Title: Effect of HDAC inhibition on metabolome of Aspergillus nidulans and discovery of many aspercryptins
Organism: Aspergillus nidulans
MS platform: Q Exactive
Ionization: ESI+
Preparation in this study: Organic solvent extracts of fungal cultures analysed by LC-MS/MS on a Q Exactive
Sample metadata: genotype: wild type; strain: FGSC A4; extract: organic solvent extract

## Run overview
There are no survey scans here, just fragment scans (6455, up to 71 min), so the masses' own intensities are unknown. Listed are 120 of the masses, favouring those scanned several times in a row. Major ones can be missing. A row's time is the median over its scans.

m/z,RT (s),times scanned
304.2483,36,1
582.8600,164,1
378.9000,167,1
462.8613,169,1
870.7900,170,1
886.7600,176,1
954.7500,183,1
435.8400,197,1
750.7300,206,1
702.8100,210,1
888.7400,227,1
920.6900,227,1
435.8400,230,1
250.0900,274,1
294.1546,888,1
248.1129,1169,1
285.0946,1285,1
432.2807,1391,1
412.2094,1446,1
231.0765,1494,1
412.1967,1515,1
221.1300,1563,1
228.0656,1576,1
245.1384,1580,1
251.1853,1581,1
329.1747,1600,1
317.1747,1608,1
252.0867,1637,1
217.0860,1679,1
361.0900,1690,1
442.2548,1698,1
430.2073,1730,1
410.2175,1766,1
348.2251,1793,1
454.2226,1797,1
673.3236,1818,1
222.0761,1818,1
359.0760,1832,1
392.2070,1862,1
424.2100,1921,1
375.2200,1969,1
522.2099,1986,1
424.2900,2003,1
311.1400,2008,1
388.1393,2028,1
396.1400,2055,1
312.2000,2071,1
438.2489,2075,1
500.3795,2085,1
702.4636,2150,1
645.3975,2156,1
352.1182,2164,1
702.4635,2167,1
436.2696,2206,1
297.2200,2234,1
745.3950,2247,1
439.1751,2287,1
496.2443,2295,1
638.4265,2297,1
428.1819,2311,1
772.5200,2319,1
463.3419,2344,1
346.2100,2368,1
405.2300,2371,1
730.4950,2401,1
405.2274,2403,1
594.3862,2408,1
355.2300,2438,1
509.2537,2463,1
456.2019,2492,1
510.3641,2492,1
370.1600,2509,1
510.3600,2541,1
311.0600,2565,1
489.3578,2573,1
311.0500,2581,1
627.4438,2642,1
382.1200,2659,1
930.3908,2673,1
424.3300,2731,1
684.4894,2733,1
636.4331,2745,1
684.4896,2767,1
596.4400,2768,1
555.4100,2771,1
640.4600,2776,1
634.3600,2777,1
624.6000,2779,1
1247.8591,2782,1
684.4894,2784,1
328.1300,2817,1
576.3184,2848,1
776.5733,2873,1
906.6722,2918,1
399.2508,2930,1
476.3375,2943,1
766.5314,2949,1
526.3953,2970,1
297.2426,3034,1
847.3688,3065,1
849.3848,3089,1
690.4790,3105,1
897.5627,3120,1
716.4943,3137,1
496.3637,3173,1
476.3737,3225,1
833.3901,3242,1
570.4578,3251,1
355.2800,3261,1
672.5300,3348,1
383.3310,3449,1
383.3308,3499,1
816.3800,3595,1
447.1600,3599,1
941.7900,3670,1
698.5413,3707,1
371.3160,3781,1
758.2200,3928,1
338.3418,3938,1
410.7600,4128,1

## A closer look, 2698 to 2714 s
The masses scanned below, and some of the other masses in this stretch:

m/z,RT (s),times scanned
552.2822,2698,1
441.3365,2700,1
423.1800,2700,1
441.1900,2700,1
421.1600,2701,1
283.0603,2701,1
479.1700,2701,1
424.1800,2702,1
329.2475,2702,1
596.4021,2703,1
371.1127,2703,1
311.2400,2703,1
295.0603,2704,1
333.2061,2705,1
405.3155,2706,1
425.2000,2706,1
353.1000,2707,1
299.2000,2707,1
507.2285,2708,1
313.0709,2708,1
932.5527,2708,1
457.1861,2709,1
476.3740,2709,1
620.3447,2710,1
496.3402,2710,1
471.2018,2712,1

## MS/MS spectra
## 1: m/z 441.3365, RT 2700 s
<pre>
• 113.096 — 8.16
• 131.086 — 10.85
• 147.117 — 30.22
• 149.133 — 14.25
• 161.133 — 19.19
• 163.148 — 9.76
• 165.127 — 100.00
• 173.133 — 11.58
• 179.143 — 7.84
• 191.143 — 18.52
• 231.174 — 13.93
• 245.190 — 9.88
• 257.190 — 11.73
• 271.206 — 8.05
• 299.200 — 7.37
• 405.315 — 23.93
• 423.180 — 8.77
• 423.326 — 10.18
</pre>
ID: Composition C29H45O3+; not identified further. (p = 0.99).
Annotated peaks:
- 113.096 C7H13O+
- 131.086 C10H11+
- 147.117 C11H15+
- 149.133 C11H17+
- 161.133 C12H17+
- 163.148 C12H19+
- 165.127 C11H17O+
- 173.133 C13H17+
- 179.143 C12H19O+
- 191.143 C13H19O+
- 231.174 C16H23O+
- 245.190 C17H25O+
- 257.190 C18H25O+
- 271.206 C19H27O+
- 299.200 C20H27O2+
- 405.315 C29H41O+
- 423.326 C29H43O2+

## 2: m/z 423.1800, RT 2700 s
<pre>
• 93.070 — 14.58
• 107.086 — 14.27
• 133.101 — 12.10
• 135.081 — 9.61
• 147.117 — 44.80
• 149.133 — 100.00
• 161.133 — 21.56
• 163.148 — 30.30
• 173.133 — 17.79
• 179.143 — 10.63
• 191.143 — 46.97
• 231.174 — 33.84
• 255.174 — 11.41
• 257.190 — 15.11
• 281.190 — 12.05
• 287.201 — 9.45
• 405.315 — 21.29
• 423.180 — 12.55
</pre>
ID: Formula candidates: C25H27O6+ 0.84. Assuming C25H27O6+: fragment formulas: 255.174 C18H23O+, 191.143 C13H19O+, 179.143 C12H19O+, 173.133 C13H17+, 163.148 C12H19+, 161.133 C12H17+, 149.133 C11H17+, 147.117 C11H15+, 135.081 C9H11O+, 133.101 C10H13+, 107.086 C8H11+, 93.070 C7H9+.

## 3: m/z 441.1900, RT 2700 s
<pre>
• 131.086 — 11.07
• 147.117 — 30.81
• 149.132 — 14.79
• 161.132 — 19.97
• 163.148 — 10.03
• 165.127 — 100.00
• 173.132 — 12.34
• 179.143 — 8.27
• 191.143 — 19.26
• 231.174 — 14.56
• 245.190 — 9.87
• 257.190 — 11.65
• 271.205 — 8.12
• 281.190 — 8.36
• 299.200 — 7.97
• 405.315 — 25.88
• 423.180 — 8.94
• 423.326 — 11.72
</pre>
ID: Formula candidates: C25H29O7+ 0.86. Top candidate: [M+H]+ of C25H28O7. Assuming C25H29O7+: fragments: 423.180 C25H27O6+, 281.190 C20H25O+, 257.190 C18H25O+, 245.190 C17H25O+, 231.174 C16H23O+, 191.143 C13H19O+, 179.143 C12H19O+, 173.132 C13H17+, 165.127 C11H17O+, 163.148 C12H19+, 161.132 C12H17+, 149.132 C11H17+, 147.117 C11H15+, 131.086 C10H11+.

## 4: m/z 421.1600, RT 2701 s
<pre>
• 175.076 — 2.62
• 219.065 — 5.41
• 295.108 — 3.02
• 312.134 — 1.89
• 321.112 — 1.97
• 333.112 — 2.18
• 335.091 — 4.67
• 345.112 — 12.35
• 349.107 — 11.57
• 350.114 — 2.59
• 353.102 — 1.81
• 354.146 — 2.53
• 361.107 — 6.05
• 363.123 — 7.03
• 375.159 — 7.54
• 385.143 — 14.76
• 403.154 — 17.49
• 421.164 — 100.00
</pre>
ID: No annotation.

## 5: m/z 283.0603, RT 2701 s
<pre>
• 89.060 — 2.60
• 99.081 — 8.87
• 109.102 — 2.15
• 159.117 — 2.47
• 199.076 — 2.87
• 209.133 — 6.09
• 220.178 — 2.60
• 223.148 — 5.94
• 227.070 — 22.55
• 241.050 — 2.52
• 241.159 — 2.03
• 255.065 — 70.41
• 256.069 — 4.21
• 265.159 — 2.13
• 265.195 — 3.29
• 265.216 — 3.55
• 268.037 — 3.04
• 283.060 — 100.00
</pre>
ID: Likely formula C16H10O5 ([M+H]+, ion C16H11O5+). (p = 0.85).
Annotated peaks:
- 199.076 C13H11O2+
- 227.070 C14H11O3+
- 255.065 C15H11O4+
- 283.060 C16H11O5+ (precursor)

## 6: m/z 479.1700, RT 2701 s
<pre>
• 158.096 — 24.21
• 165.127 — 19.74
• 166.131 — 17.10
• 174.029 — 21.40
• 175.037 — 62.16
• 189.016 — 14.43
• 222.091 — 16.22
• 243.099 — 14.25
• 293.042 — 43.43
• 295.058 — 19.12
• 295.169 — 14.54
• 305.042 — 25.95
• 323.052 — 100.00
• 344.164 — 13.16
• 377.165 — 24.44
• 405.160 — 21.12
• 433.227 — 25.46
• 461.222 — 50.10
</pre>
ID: Likely formula C25H28O8 ([M+Na]+, ion C25H28NaO8+). (p = 0.80).
Annotated peaks:
- 165.127 C11H17O+
- 174.029 C8H7NaO3+•
- 175.037 C8H8NaO3+
- 189.016 C8H6NaO4+
- 243.099 C13H16NaO3+
- 293.042 C15H10NaO5+
- 295.058 C15H12NaO5+
- 305.042 C16H10NaO5+
- 323.052 C16H12NaO6+
- 344.164 C20H24O5+•

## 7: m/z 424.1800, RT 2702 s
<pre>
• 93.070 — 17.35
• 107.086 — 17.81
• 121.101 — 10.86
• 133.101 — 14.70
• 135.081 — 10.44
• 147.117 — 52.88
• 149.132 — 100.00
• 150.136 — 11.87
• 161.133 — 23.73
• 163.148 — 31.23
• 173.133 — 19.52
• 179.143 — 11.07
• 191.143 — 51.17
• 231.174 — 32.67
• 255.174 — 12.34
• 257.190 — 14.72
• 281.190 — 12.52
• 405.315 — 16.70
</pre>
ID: Low-mass fragments fit 173.133 C13H17+, 163.148 C12H19+, 161.133 C12H17+, 149.132 C11H17+, 147.117 C11H15+, 133.101 C10H13+, 121.101 C9H13+, 107.086 C8H11+, 93.070 C7H9+.

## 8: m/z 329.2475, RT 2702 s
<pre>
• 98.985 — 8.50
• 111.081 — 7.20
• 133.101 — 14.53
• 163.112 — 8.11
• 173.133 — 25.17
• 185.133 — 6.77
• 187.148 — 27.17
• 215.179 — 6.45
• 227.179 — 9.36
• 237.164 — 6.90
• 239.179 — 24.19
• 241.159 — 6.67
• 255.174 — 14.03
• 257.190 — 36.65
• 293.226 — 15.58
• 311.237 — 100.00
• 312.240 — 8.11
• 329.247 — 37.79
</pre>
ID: Composition C22H33O2+; not identified further. (p = 0.99).
Annotated peaks:
- 111.081 C7H11O+
- 133.101 C10H13+
- 163.112 C11H15O+
- 173.133 C13H17+
- 185.133 C14H17+
- 187.148 C14H19+
- 215.179 C16H23+
- 227.179 C17H23+
- 239.179 C18H23+
- 241.159 C17H21O+
- 255.174 C18H23O+
- 257.190 C18H25O+
- 293.226 C22H29+
- 311.237 C22H31O+
- 329.247 C22H33O2+ (precursor)

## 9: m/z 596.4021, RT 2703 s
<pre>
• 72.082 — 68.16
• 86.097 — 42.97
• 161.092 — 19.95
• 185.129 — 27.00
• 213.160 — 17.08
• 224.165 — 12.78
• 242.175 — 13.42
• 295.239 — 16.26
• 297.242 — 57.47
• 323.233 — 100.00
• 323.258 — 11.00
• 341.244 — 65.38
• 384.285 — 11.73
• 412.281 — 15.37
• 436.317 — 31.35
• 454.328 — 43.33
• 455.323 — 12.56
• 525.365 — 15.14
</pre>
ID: Likely formula C30H53N5O7 ([M+H]+, ion C30H54N5O7+). (p = 0.99). Likely class: Peptidomimetics.
Annotated peaks:
- 72.082 C4H10N+
- 86.097 C5H12N+
- 161.092 C6H13N2O3+
- 185.129 C9H17N2O2+
- 213.160 C11H21N2O2+
- 224.165 C13H22NO2+
- 242.175 C13H24NO3+
- 295.239 C17H31N2O2+
- 297.242 C18H33O3+
- 323.233 C18H31N2O3+
- 341.244 C18H33N2O4+
- 384.285 C20H38N3O4+
- 412.281 C21H38N3O5+
- 436.317 C24H42N3O4+
- 454.328 C24H44N3O5+
- 455.323 C23H43N4O5+
- 525.365 C27H49N4O6+

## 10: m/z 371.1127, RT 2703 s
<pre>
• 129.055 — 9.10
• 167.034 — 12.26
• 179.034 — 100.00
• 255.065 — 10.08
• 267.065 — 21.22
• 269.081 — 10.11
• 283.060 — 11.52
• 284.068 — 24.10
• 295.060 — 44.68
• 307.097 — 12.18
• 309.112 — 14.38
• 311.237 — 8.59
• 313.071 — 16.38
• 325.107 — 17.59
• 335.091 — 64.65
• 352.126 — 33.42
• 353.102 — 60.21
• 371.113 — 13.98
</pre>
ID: Composition C20H19O7+; not identified further. (p = 1.00).
Annotated peaks:
- 129.055 C6H9O3+
- 167.034 C8H7O4+
- 179.034 C9H7O4+
- 255.065 C15H11O4+
- 267.065 C16H11O4+
- 269.081 C16H13O4+
- 283.060 C16H11O5+
- 284.068 C16H12O5+•
- 295.060 C17H11O5+
- 307.097 C19H15O4+
- 309.112 C19H17O4+
- 313.071 C17H13O6+
- 325.107 C19H17O5+
- 335.091 C20H15O5+
- 353.102 C20H17O6+
- 371.113 C20H19O7+ (precursor)

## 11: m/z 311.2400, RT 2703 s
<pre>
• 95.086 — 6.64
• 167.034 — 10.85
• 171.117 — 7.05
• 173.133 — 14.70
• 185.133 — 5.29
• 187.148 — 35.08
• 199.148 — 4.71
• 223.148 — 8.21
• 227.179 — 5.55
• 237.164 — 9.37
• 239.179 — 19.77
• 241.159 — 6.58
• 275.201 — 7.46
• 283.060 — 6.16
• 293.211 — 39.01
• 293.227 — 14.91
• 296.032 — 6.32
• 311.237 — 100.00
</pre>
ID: Tentative composition C22H31O+. (p = 0.72).
Annotated peaks:
- 95.086 C7H11+
- 171.117 C13H15+
- 173.133 C13H17+
- 185.133 C14H17+
- 187.148 C14H19+
- 199.148 C15H19+
- 223.148 C17H19+
- 227.179 C17H23+
- 237.164 C18H21+
- 239.179 C18H23+
- 241.159 C17H21O+
- 293.227 C22H29+
- 311.237 C22H31O+ (precursor)

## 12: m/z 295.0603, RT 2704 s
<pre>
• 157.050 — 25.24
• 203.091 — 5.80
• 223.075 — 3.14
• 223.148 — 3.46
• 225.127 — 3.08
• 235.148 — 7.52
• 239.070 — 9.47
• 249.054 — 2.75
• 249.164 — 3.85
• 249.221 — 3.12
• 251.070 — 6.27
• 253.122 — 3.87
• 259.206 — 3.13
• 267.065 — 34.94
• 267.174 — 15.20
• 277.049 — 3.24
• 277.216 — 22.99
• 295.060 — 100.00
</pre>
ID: Likely formula C17H10O5 ([M+H]+, ion C17H11O5+).

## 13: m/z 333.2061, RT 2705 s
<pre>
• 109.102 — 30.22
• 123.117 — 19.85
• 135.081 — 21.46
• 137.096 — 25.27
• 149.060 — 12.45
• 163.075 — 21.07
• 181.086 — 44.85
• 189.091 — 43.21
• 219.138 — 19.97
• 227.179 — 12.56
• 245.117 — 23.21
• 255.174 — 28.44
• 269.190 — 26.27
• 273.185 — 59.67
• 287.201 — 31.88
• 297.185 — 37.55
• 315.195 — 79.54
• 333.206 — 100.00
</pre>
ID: Composition C20H29O4+; not identified further. (p = 1.00).
Annotated peaks:
- 109.102 C8H13+
- 123.117 C9H15+
- 135.081 C9H11O+
- 137.096 C9H13O+
- 149.060 C9H9O2+
- 163.075 C10H11O2+
- 181.086 C10H13O3+
- 189.091 C12H13O2+
- 219.138 C14H19O2+
- 227.179 C17H23+
- 245.117 C15H17O3+
- 255.174 C18H23O+
- 269.190 C19H25O+
- 273.185 C18H25O2+
- 287.201 C19H27O2+
- 297.185 C20H25O2+
- 315.195 C20H27O3+
- 333.206 C20H29O4+ (precursor)

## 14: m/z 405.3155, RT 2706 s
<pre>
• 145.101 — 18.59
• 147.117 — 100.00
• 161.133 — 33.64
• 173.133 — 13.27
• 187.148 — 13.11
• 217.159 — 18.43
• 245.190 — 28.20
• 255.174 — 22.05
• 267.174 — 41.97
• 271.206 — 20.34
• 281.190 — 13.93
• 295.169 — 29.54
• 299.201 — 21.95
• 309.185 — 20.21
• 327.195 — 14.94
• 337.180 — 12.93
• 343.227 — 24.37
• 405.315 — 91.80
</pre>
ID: Tentative composition C29H41O+. (p = 0.65).
Annotated peaks:
- 145.101 C11H13+
- 147.117 C11H15+
- 161.133 C12H17+
- 173.133 C13H17+
- 187.148 C14H19+
- 217.159 C15H21O+
- 245.190 C17H25O+
- 255.174 C18H23O+
- 267.174 C19H23O+
- 271.206 C19H27O+
- 281.190 C20H25O+
- 405.315 C29H41O+ (precursor)

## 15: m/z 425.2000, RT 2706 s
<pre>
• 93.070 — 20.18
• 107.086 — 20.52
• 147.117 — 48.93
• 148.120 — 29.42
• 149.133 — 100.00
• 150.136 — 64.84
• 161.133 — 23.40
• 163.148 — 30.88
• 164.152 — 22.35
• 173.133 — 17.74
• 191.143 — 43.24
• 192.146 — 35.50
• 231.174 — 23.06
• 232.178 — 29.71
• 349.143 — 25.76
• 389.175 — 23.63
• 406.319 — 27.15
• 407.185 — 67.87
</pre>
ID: Low-mass fragments fit 173.133 C13H17+, 163.148 C12H19+, 161.133 C12H17+, 149.133 C11H17+, 147.117 C11H15+, 107.086 C8H11+, 93.070 C7H9+.

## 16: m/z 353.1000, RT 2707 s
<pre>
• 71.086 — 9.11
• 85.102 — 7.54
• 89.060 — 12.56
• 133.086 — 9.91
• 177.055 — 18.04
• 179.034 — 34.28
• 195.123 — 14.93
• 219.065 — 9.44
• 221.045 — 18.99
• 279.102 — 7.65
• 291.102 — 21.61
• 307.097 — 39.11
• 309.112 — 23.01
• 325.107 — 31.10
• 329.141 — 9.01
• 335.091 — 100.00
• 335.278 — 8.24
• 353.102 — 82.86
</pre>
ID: Losses from the precursor: H2O to 335.091. Low-mass fragments fit 89.060 C4H9O2+, 85.102 C6H13+, 71.086 C5H11+. Formula candidates: C14H22ClO8+ 0.33.

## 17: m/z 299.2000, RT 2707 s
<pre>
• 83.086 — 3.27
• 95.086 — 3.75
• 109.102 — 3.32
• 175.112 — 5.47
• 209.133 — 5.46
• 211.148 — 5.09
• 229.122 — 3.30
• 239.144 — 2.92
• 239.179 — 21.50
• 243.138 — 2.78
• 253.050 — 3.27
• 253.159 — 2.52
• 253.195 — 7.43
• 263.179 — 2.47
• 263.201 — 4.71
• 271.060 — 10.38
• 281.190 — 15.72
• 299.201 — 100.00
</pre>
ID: Composition C20H27O2+; not identified further. (p = 1.00).
Chance of each structure for C20H28O3 [M+H-H2O]+:
- Gestronol, CC(=O)C1(O)CCC2C3CCC4=CC(=O)CCC4C3CCC21C 12%
- something else 88%
Annotated peaks:
- 83.086 C6H11+
- 95.086 C7H11+
- 109.102 C8H13+
- 175.112 C12H15O+
- 209.133 C16H17+
- 211.148 C16H19+
- 229.122 C15H17O2+
- 239.144 C17H19O+
- 239.179 C18H23+
- 243.138 C16H19O2+
- 253.159 C18H21O+
- 253.195 C19H25+
- 263.179 C20H23+
- 281.190 C20H25O+
- 299.201 C20H27O2+ (precursor)

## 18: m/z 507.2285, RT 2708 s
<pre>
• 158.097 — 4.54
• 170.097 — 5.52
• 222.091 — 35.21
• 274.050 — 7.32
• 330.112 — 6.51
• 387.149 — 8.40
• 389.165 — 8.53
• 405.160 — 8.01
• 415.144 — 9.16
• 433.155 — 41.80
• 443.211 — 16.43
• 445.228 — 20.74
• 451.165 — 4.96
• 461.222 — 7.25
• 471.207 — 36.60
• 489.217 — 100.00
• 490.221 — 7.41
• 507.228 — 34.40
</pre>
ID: Likely formula C32H30N2O4 ([M+H]+, ion C32H31N2O4+). (p = 0.82).
Annotated peaks:
- 158.097 C11H12N+
- 170.097 C12H12N+
- 222.091 C15H12NO+
- 330.112 C21H16NO3+
- 387.149 C27H19N2O+
- 389.165 C27H21N2O+
- 405.160 C27H21N2O2+
- 433.155 C28H21N2O3+
- 443.211 C31H27N2O+
- 445.228 C31H29N2O+
- 451.165 C28H23N2O4+
- 461.222 C31H29N2O2+
- 471.207 C32H27N2O2+
- 489.217 C32H29N2O3+
- 507.228 C32H31N2O4+ (precursor)

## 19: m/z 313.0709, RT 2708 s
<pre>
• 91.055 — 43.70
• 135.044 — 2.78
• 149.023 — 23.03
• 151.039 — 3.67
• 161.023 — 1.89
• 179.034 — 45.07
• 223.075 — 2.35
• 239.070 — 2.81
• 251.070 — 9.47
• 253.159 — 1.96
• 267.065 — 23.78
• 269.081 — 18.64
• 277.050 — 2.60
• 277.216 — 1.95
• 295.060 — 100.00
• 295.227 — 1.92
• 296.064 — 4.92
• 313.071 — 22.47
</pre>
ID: Composition C17H13O6+; not identified further. (p = 1.00).
Annotated peaks:
- 91.055 C7H7+
- 149.023 C8H5O3+
- 179.034 C9H7O4+
- 251.070 C16H11O3+
- 267.065 C16H11O4+
- 269.081 C16H13O4+
- 295.060 C17H11O5+
- 313.071 C17H13O6+ (precursor)

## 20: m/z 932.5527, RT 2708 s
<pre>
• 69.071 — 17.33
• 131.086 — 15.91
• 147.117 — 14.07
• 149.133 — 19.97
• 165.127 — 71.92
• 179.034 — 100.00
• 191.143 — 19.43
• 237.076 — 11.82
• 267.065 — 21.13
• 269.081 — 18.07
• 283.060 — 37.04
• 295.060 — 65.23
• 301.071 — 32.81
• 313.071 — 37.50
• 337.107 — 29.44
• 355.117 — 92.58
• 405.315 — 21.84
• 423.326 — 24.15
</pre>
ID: Low-mass fragments fit 149.133 C11H17+, 147.117 C11H15+, 131.086 C10H11+, 69.071 C5H9+.

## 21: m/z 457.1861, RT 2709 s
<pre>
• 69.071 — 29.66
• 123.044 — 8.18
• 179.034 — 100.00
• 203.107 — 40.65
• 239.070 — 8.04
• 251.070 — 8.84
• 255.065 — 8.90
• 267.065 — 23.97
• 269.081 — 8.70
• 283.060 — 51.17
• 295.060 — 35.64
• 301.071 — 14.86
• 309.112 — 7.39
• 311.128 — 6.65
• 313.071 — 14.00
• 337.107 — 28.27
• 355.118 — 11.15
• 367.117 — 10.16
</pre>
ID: Composition C25H29O8+; not identified further. (p = 0.99).
Annotated peaks:
- 69.071 C5H9+
- 123.044 C7H7O2+
- 179.034 C9H7O4+
- 203.107 C13H15O2+
- 239.070 C15H11O3+
- 251.070 C16H11O3+
- 255.065 C15H11O4+
- 267.065 C16H11O4+
- 269.081 C16H13O4+
- 283.060 C16H11O5+
- 295.060 C17H11O5+
- 301.071 C16H13O6+
- 309.112 C19H17O4+
- 311.128 C19H19O4+
- 313.071 C17H13O6+
- 337.107 C20H17O5+
- 355.118 C20H19O6+
- 367.117 C21H19O6+

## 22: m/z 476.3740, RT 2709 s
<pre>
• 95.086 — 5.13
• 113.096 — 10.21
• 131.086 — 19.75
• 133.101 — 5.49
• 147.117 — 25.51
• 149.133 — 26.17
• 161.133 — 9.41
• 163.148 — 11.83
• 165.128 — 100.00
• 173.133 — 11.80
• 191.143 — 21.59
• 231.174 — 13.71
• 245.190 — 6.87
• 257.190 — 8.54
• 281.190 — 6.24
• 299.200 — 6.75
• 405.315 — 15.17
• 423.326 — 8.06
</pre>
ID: Composition C29H50NO4+; not identified further. (p = 0.99).
Annotated peaks:
- 95.086 C7H11+
- 113.096 C7H13O+
- 131.086 C10H11+
- 133.101 C10H13+
- 147.117 C11H15+
- 149.133 C11H17+
- 161.133 C12H17+
- 163.148 C12H19+
- 165.128 C11H17O+
- 173.133 C13H17+
- 191.143 C13H19O+
- 231.174 C16H23O+
- 245.190 C17H25O+
- 257.190 C18H25O+
- 405.315 C29H41O+
- 423.326 C29H43O2+

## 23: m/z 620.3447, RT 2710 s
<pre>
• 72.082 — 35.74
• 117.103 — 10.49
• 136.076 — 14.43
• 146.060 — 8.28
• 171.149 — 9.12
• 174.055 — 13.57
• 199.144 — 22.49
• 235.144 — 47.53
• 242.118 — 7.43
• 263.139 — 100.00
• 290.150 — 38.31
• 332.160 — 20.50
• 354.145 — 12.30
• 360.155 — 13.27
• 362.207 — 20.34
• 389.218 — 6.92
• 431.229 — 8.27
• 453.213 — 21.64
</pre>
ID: Likely formula C34H45N5O6 ([M+H]+, ion C34H46N5O6+). (p = 0.82). Likely class: Carboxylic acids and derivatives.
Chance of each structure for C34H45N5O6 [M+H]+:
- C=CC(C)(C)Nc1ccccc1C(=O)CC1NC(=O)C(C(C)C)NC(=O)C(C(C)C)NC(=O)C(Cc2ccc(O)cc2)NC1=O (in silico) 12%
- something else 88%
Annotated peaks:
- 72.082 C4H10N+
- 117.103 C5H13N2O+
- 136.076 C8H10NO+
- 146.060 C9H8NO+
- 171.149 C9H19N2O+
- 174.055 C10H8NO2+
- 199.144 C10H19N2O2+
- 235.144 C13H19N2O2+
- 242.118 C15H16NO2+
- 263.139 C14H19N2O3+
- 290.150 C15H20N3O3+
- 332.160 C17H22N3O4+
- 354.145 C19H20N3O4+
- 360.155 C18H22N3O5+
- 362.207 C19H28N3O4+
- 389.218 C20H29N4O4+
- 431.229 C22H31N4O5+
- 453.213 C24H29N4O5+

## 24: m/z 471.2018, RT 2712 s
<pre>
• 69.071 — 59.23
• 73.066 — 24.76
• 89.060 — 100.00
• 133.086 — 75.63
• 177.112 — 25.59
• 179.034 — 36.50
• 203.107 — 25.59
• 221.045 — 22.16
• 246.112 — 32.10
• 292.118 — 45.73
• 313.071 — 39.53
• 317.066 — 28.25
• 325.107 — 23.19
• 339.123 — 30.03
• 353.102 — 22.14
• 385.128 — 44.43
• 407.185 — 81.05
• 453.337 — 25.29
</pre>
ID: Likely formula C26H30O8 ([M+H]+, ion C26H31O8+). (p = 0.97).
Annotated peaks:
- 69.071 C5H9+
- 73.066 C4H9O+
- 89.060 C4H9O2+
- 133.086 C6H13O3+
- 177.112 C8H17O4+
- 179.034 C9H7O4+
- 203.107 C13H15O2+
- 221.045 C11H9O5+
- 313.071 C17H13O6+
- 317.066 C16H13O7+
- 325.107 C19H17O5+
- 339.123 C20H19O5+
- 353.102 C20H17O6+
- 385.128 C21H21O7+
- 407.185 C25H27O5+

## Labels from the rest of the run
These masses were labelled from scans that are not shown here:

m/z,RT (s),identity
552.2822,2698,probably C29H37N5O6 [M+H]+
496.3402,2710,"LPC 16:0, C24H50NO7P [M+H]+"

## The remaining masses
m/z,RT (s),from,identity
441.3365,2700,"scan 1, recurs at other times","C29H45O3+ (perhaps background, or a peak's tail)"
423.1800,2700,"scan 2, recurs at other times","unassigned (perhaps background, or a peak's tail)"
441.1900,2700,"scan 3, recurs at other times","unassigned (perhaps background, or a peak's tail)"
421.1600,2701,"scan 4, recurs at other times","unassigned (perhaps background, or a peak's tail)"
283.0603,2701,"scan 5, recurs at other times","probably C16H10O5 [M+H]+ (perhaps background, or a peak's tail)"
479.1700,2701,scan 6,probably C25H28O8 [M+Na]+
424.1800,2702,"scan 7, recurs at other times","unassigned (perhaps background, or a peak's tail)"
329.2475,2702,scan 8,C22H33O2+
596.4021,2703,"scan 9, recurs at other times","probably C30H53N5O7 [M+H]+ (perhaps background, or a peak's tail)"
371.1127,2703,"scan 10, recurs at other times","C20H19O7+ (perhaps background, or a peak's tail)"
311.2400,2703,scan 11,tentatively C22H31O+
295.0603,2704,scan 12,probably C17H10O5 [M+H]+
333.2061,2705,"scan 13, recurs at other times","C20H29O4+ (perhaps background, or a peak's tail)"
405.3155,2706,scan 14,tentatively C29H41O+
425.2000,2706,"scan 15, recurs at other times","unassigned (perhaps background, or a peak's tail)"
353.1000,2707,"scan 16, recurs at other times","unassigned (perhaps background, or a peak's tail)"
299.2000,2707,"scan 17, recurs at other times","C20H27O2+ (perhaps background, or a peak's tail)"
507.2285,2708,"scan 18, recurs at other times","probably C32H30N2O4 [M+H]+ (perhaps background, or a peak's tail)"
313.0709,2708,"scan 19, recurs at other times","C17H13O6+ (perhaps background, or a peak's tail)"
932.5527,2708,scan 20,unassigned
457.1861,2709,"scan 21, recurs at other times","C25H29O8+ (perhaps background, or a peak's tail)"
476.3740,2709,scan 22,C29H50NO4+
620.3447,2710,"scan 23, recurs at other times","probably C34H45N5O6 [M+H]+ (perhaps background, or a peak's tail)"
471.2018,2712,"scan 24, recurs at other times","probably C26H30O8 [M+H]+ (perhaps background, or a peak's tail)"